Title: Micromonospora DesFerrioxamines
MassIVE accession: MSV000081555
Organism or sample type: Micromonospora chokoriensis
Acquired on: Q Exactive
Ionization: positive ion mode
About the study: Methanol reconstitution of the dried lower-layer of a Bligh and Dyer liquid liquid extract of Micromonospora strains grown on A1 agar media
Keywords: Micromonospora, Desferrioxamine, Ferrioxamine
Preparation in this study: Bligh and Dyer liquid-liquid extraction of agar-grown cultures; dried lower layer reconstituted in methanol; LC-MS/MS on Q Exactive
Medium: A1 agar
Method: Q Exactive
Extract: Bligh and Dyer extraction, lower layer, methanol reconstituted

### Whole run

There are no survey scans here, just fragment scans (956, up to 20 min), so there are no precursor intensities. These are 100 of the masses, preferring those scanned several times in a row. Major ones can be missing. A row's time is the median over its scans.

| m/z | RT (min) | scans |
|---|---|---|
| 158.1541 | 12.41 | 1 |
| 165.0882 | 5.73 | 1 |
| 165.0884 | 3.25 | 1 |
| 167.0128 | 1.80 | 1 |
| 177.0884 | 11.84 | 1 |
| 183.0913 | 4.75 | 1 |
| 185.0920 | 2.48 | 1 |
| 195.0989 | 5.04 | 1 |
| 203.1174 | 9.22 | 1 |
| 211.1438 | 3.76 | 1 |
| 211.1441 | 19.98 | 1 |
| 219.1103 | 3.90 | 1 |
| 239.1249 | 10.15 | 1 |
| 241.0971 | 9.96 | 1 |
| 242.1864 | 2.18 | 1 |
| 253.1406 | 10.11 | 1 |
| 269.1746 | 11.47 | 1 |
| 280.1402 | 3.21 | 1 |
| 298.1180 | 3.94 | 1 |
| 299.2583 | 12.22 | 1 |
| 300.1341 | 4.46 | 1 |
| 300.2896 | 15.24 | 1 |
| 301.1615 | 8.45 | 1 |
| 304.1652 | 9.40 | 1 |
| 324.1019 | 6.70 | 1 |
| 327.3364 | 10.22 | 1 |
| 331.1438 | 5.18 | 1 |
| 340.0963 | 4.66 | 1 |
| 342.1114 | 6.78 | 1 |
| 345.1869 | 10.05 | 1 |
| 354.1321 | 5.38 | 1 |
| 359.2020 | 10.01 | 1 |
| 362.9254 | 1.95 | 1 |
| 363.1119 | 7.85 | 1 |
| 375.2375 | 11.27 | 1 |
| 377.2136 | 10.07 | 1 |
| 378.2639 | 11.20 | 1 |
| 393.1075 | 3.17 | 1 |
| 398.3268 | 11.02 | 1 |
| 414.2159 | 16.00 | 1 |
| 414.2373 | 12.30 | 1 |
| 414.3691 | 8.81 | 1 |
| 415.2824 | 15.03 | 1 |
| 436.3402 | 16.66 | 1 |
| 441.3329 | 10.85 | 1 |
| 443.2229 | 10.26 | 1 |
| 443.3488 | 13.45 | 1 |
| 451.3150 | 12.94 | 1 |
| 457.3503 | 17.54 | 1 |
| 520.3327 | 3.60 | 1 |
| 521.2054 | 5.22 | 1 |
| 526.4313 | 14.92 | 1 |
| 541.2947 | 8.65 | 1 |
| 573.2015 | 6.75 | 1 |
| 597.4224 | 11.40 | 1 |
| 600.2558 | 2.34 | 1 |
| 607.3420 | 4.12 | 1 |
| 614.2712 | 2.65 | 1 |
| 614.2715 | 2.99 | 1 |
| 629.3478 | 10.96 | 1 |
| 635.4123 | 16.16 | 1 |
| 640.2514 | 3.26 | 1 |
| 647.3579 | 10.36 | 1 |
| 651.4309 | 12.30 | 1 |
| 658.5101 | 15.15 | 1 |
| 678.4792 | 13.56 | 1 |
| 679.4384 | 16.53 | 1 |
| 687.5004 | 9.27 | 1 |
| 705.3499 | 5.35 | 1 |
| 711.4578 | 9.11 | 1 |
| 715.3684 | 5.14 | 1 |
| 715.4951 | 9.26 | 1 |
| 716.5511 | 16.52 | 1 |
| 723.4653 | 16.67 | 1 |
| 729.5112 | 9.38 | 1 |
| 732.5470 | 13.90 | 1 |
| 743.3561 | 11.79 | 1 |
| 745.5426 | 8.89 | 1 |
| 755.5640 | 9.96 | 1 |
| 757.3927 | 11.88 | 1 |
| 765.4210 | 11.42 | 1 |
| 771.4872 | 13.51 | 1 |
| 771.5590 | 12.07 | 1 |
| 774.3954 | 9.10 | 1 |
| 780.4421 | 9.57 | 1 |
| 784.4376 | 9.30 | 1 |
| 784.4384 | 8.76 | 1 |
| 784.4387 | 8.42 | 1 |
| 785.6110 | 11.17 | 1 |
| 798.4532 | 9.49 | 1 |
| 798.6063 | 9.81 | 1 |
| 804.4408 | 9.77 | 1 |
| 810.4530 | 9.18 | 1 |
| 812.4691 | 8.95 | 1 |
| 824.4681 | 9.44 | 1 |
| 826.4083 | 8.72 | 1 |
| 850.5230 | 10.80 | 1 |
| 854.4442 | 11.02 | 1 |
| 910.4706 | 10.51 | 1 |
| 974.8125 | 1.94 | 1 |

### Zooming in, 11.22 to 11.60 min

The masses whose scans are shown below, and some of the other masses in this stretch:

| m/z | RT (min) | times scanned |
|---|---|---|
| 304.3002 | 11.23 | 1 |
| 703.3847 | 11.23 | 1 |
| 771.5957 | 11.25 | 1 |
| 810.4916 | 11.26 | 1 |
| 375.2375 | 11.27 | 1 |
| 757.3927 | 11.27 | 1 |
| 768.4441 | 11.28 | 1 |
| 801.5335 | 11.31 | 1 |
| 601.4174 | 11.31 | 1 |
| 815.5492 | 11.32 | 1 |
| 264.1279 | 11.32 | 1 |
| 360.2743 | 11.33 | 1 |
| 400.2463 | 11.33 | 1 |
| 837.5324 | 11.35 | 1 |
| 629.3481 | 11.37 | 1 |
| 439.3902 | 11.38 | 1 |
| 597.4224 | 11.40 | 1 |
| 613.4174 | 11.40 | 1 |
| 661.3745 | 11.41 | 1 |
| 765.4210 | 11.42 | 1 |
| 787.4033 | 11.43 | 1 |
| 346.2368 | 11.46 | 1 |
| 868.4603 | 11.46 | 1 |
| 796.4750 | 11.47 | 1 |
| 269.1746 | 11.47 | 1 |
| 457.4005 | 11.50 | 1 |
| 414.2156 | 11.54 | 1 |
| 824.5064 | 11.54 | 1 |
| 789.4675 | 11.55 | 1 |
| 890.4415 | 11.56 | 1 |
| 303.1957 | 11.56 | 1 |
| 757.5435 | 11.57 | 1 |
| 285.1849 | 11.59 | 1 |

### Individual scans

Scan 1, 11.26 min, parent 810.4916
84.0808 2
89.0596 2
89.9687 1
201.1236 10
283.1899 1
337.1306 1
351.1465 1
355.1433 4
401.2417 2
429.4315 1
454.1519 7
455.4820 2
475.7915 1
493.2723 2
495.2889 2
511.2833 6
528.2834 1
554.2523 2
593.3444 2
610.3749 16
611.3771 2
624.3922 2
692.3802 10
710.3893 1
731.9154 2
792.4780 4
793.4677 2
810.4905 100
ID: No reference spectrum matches. No formula scored well. Losses from the precursor: NH3 to 793.4677. Low-mass fragments fit 89.0596 C4H9O2+, 84.0808 C5H10N+.

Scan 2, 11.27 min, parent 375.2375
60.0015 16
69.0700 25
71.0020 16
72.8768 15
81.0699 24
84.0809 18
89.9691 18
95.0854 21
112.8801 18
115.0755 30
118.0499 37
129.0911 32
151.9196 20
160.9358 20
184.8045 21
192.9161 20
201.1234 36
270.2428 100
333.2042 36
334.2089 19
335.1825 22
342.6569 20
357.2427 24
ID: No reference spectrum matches. No formula scored well. Low-mass fragments fit 129.0911 C7H13O2+, 118.0499 C4H8NO3+, 115.0755 C6H11O2+, 95.0854 C7H11+, 84.0809 C5H10N+, 81.0699 C6H9+, 69.0700 C5H9+.

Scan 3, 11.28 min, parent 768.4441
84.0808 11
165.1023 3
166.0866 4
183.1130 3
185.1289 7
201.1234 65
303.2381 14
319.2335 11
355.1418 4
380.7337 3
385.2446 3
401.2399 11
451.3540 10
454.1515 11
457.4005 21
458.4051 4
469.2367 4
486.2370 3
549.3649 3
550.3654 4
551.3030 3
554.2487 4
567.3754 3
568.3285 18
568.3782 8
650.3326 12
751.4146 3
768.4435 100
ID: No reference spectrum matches. No formula scored well. Low-mass fragments fit 166.0866 C9H12NO2+, 84.0808 C5H10N+.

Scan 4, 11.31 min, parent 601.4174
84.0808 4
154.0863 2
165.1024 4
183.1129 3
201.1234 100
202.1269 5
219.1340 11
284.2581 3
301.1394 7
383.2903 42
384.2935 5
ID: Ion C30H57N4O8+, likely [M+H]+ of C30H56N4O8; structure open. (p = 0.94). Class: Fatty Acyls.
Fragment ions:
383.2903 = C21H39N2O4+
301.1394 = C13H21N2O6+
219.1340 = C9H19N2O4+
201.1234 = C9H17N2O3+
84.0808 = C5H10N+
Chance of each structure for C30H56N4O8 [M+H]+:
tenacibactin H, CC(C)CCCCCCCCC(=O)N(O)CCCCCNC(=O)CCC(=O)N(O)CCCCCNC(=O)CCC(=O)O (0.09)
CCCCCCCCCCCC(=O)N(O)CCCCCNC(=O)CCC(=O)N(O)CCCCCNC(=O)CCC(=O)O (in silico) (0.03)
not listed (0.88)

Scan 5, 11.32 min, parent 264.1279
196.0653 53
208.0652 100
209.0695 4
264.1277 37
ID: Ion C12H18N5S+, likely [M+H]+ of C12H17N5S; structure open. (p = 0.99). Class: Imidazopyrimidines.
Fragment ions:
264.1277 = C12H18N5S+ precursor
208.0652 = C8H10N5S+ loss of C4H8
196.0653 = C7H10N5S+ loss of C5H8
Chance of each structure for C12H17N5S [M+H]+:
CSc1nc(NCC=C(C)C)c2ncn(C)c2n1 (0.50)
CSc1nc(NCC=C(C)C)c2c(ncn2C)n1 (0.09)
CSc1nc(NCC=C(C)C)c2n[nH]c(C)c2n1 (0.03)
not listed (0.38)

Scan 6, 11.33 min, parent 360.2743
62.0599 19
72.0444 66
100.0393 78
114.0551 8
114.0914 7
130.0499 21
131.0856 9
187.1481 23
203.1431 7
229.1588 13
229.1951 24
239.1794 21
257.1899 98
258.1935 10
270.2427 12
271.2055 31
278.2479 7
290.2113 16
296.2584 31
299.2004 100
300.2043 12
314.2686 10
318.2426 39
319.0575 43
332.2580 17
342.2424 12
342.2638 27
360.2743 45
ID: Ion C19H38NO5+, likely [M+H]+ of C19H37NO5; structure open. (p = 0.95).
Fragment ions:
360.2743 = C19H38NO5+ precursor
342.2638 = C19H36NO4+ loss of H2O
314.2686 = C18H36NO3+ loss of CH2O2
296.2584 = C18H34NO2+ loss of CH2O2 + H2O
290.2113 = C18H28NO2+
278.2479 = C18H32NO+
271.2055 = C19H27O+
270.2427 = C16H32NO2+ loss of C3H6O3
257.1899 = C18H25O+
229.1951 = C17H25+
229.1588 = C16H21O+
187.1481 = C14H19+
131.0856 = C10H11+
130.0499 = C5H8NO3+
114.0914 = C6H12NO+
114.0551 = C5H8NO2+
100.0393 = C4H6NO2+
72.0444 = C3H6NO+
62.0599 = C2H8NO+

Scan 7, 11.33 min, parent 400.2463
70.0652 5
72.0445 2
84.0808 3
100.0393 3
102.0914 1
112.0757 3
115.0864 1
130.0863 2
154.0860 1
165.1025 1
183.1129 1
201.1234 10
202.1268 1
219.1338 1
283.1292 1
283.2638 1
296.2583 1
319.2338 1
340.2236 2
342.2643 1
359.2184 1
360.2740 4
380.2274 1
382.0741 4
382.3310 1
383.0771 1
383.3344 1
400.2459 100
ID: Ion formula probably C22H35NNaO4+. This ion alone may not settle the call.

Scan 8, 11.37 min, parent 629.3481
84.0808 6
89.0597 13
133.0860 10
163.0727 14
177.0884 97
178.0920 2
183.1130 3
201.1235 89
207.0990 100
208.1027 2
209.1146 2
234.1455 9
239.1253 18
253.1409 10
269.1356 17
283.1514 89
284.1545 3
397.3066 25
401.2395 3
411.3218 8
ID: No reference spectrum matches. No formula scored well. Low-mass fragments fit 133.0860 C6H13O3+, 89.0597 C4H9O2+, 84.0808 C5H10N+.

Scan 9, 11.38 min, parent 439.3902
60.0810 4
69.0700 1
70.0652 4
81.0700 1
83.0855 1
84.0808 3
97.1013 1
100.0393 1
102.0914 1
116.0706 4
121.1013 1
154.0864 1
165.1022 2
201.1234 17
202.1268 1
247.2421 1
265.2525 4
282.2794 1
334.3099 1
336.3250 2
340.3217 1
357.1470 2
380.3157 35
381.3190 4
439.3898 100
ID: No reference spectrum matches. Ranked ion formulas (unconfirmed): C26H51N2O3+ 0.22. Low-mass fragments fit 116.0706 C5H10NO2+, 84.0808 C5H10N+, 70.0652 C4H8N+, 60.0810 C3H10N+.

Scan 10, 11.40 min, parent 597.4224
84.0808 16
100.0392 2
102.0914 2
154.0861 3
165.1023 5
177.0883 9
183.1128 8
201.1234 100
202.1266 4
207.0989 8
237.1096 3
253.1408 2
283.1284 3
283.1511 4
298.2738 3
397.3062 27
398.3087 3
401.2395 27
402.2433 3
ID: Ion formula probably C31H57N4O7+. (p = 0.51).
Fragment ions:
401.2395 = C18H33N4O6+
397.3062 = C22H41N2O4+
201.1234 = C9H17N2O3+
183.1128 = C9H15N2O2+
165.1023 = C9H13N2O+
84.0808 = C5H10N+

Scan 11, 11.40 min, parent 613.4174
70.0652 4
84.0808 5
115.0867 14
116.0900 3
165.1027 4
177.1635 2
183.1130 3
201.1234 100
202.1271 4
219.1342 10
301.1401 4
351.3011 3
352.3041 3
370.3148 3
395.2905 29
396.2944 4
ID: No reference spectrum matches. No formula scored well. Low-mass fragments fit 115.0867 C5H11N2O+, 84.0808 C5H10N+.

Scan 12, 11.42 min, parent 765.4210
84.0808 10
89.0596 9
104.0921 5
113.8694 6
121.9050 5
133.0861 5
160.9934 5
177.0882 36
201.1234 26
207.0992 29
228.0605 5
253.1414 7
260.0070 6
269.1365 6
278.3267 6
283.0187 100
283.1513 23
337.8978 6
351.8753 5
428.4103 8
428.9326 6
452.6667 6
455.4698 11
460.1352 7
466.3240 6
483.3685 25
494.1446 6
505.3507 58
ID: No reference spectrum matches. No formula scored well. Low-mass fragments fit 133.0861 C6H13O3+, 89.0596 C4H9O2+, 84.0808 C5H10N+.

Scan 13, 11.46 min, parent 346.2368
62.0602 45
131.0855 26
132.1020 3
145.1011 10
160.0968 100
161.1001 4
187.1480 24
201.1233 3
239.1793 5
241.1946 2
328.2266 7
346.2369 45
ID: Ion formula probably C21H32NO3+. (p = 0.66).
Fragment ions:
346.2369 = C21H32NO3+ precursor
328.2266 = C21H30NO2+ loss of H2O
239.1793 = C18H23+
187.1480 = C14H19+
160.0968 = C7H14NO3+
145.1011 = C11H13+
131.0855 = C10H11+
62.0602 = C2H8NO+
Chance of each structure for C21H31NO3 [M+H]+:
CC(=O)N1CC(O)CC1COC1CCCCC(c2ccccc2)CC1 (0.10)
not listed (0.90)

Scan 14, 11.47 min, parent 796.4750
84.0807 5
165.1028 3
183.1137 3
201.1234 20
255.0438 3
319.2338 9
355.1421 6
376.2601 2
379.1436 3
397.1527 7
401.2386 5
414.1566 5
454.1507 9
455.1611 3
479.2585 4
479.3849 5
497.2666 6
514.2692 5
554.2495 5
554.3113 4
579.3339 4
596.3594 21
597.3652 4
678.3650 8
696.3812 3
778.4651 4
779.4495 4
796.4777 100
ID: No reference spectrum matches. No formula scored well. Losses from the precursor: NH3 to 779.4495, H2O to 778.4651. Low-mass fragments fit 165.1028 C9H13N2O+, 84.0807 C5H10N+.

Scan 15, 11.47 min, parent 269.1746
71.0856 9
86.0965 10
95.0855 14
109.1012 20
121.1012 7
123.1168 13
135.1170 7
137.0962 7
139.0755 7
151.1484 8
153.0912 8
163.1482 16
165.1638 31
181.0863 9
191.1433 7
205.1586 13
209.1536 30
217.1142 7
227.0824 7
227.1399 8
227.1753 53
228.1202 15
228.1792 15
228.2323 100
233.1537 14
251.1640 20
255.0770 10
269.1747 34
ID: The ion is C15H25O4+.

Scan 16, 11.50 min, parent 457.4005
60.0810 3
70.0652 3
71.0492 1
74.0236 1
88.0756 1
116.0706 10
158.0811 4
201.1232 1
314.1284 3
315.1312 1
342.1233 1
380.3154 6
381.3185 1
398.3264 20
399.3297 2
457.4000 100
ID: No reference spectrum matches. Ranked ion formulas (unconfirmed): C26H53N2O4+ 0.29. Losses from the precursor: C3H9N to 398.3264. Low-mass fragments fit 158.0811 C7H12NO3+, 116.0706 C5H10NO2+, 71.0492 C4H7O+, 70.0652 C4H8N+, 60.0810 C3H10N+.

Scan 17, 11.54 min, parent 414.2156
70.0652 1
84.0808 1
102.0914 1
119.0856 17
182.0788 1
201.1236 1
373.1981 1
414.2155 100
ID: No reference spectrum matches. Ranked ion formulas (unconfirmed): C17H36NO8S+ 0.26. Low-mass fragments fit 119.0856 C9H11+, 84.0808 C5H10N+.

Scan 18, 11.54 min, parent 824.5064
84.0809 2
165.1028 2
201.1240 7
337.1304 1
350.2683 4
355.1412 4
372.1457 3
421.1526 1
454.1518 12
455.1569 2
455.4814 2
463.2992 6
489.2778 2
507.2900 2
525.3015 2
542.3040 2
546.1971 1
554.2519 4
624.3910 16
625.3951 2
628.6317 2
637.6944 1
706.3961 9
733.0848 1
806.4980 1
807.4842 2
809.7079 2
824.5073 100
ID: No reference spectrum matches. No formula scored well. Low-mass fragments fit 165.1028 C9H13N2O+, 84.0809 C5H10N+.

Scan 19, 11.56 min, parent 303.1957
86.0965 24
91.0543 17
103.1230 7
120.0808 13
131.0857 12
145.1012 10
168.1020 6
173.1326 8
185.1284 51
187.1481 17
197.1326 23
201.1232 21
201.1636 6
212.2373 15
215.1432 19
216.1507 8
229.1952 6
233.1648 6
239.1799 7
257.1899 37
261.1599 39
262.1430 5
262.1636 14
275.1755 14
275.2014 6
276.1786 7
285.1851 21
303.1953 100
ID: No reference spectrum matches. No formula scored well. Losses from the precursor: H2O to 285.1851, CO to 275.2014, CH2O2 to 257.1899, CH2O2 + H2O to 239.1799. Low-mass fragments fit 173.1326 C13H17+, 145.1012 C11H13+, 131.0857 C10H11+, 103.1230 C5H15N2+, 91.0543 C7H7+, 86.0965 C5H12N+.

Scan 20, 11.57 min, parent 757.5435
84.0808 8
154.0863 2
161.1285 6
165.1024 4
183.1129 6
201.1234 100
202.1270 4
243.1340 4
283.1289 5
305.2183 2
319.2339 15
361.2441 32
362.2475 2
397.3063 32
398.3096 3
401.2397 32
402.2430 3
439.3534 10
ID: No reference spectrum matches. Ranked ion formulas (unconfirmed): C38H73N6O9+ 0.41. Low-mass fragments fit 161.1285 C7H17N2O2+, 84.0808 C5H10N+.

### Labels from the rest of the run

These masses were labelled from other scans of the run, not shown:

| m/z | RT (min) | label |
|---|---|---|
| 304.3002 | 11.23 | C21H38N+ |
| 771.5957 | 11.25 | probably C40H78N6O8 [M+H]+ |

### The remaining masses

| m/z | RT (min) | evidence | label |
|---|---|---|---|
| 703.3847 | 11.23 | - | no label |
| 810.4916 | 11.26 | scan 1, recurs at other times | no label (perhaps background, or a peak's tail) |
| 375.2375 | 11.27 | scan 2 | no label |
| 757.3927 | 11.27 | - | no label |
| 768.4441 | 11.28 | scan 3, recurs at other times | no label (perhaps background, or a peak's tail) |
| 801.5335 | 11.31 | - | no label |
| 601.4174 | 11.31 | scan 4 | probably C30H56N4O8 [M+H]+ |
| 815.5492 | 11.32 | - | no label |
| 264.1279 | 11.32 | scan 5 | probably C12H17N5S [M+H]+ |
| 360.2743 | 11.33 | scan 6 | probably C19H37NO5 [M+H]+ |
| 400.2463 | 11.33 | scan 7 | tentatively C22H35NNaO4+ |
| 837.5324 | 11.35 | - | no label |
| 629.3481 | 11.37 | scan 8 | no label |
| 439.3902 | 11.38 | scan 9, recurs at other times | no label (perhaps background, or a peak's tail) |
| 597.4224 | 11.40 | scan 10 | tentatively C31H57N4O7+ |
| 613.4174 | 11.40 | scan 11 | no label |
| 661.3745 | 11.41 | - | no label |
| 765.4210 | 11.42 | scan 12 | no label |
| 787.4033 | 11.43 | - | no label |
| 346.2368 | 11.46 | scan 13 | tentatively C21H32NO3+ |
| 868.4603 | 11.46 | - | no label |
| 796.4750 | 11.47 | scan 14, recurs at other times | no label (perhaps background, or a peak's tail) |
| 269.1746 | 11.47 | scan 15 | probably C15H25O4+ |
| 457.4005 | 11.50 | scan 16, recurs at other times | no label (perhaps background, or a peak's tail) |
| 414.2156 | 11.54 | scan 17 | no label |
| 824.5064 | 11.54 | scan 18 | no label |
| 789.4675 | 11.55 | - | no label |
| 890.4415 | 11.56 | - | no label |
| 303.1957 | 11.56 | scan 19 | no label |
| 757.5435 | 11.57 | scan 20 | no label |
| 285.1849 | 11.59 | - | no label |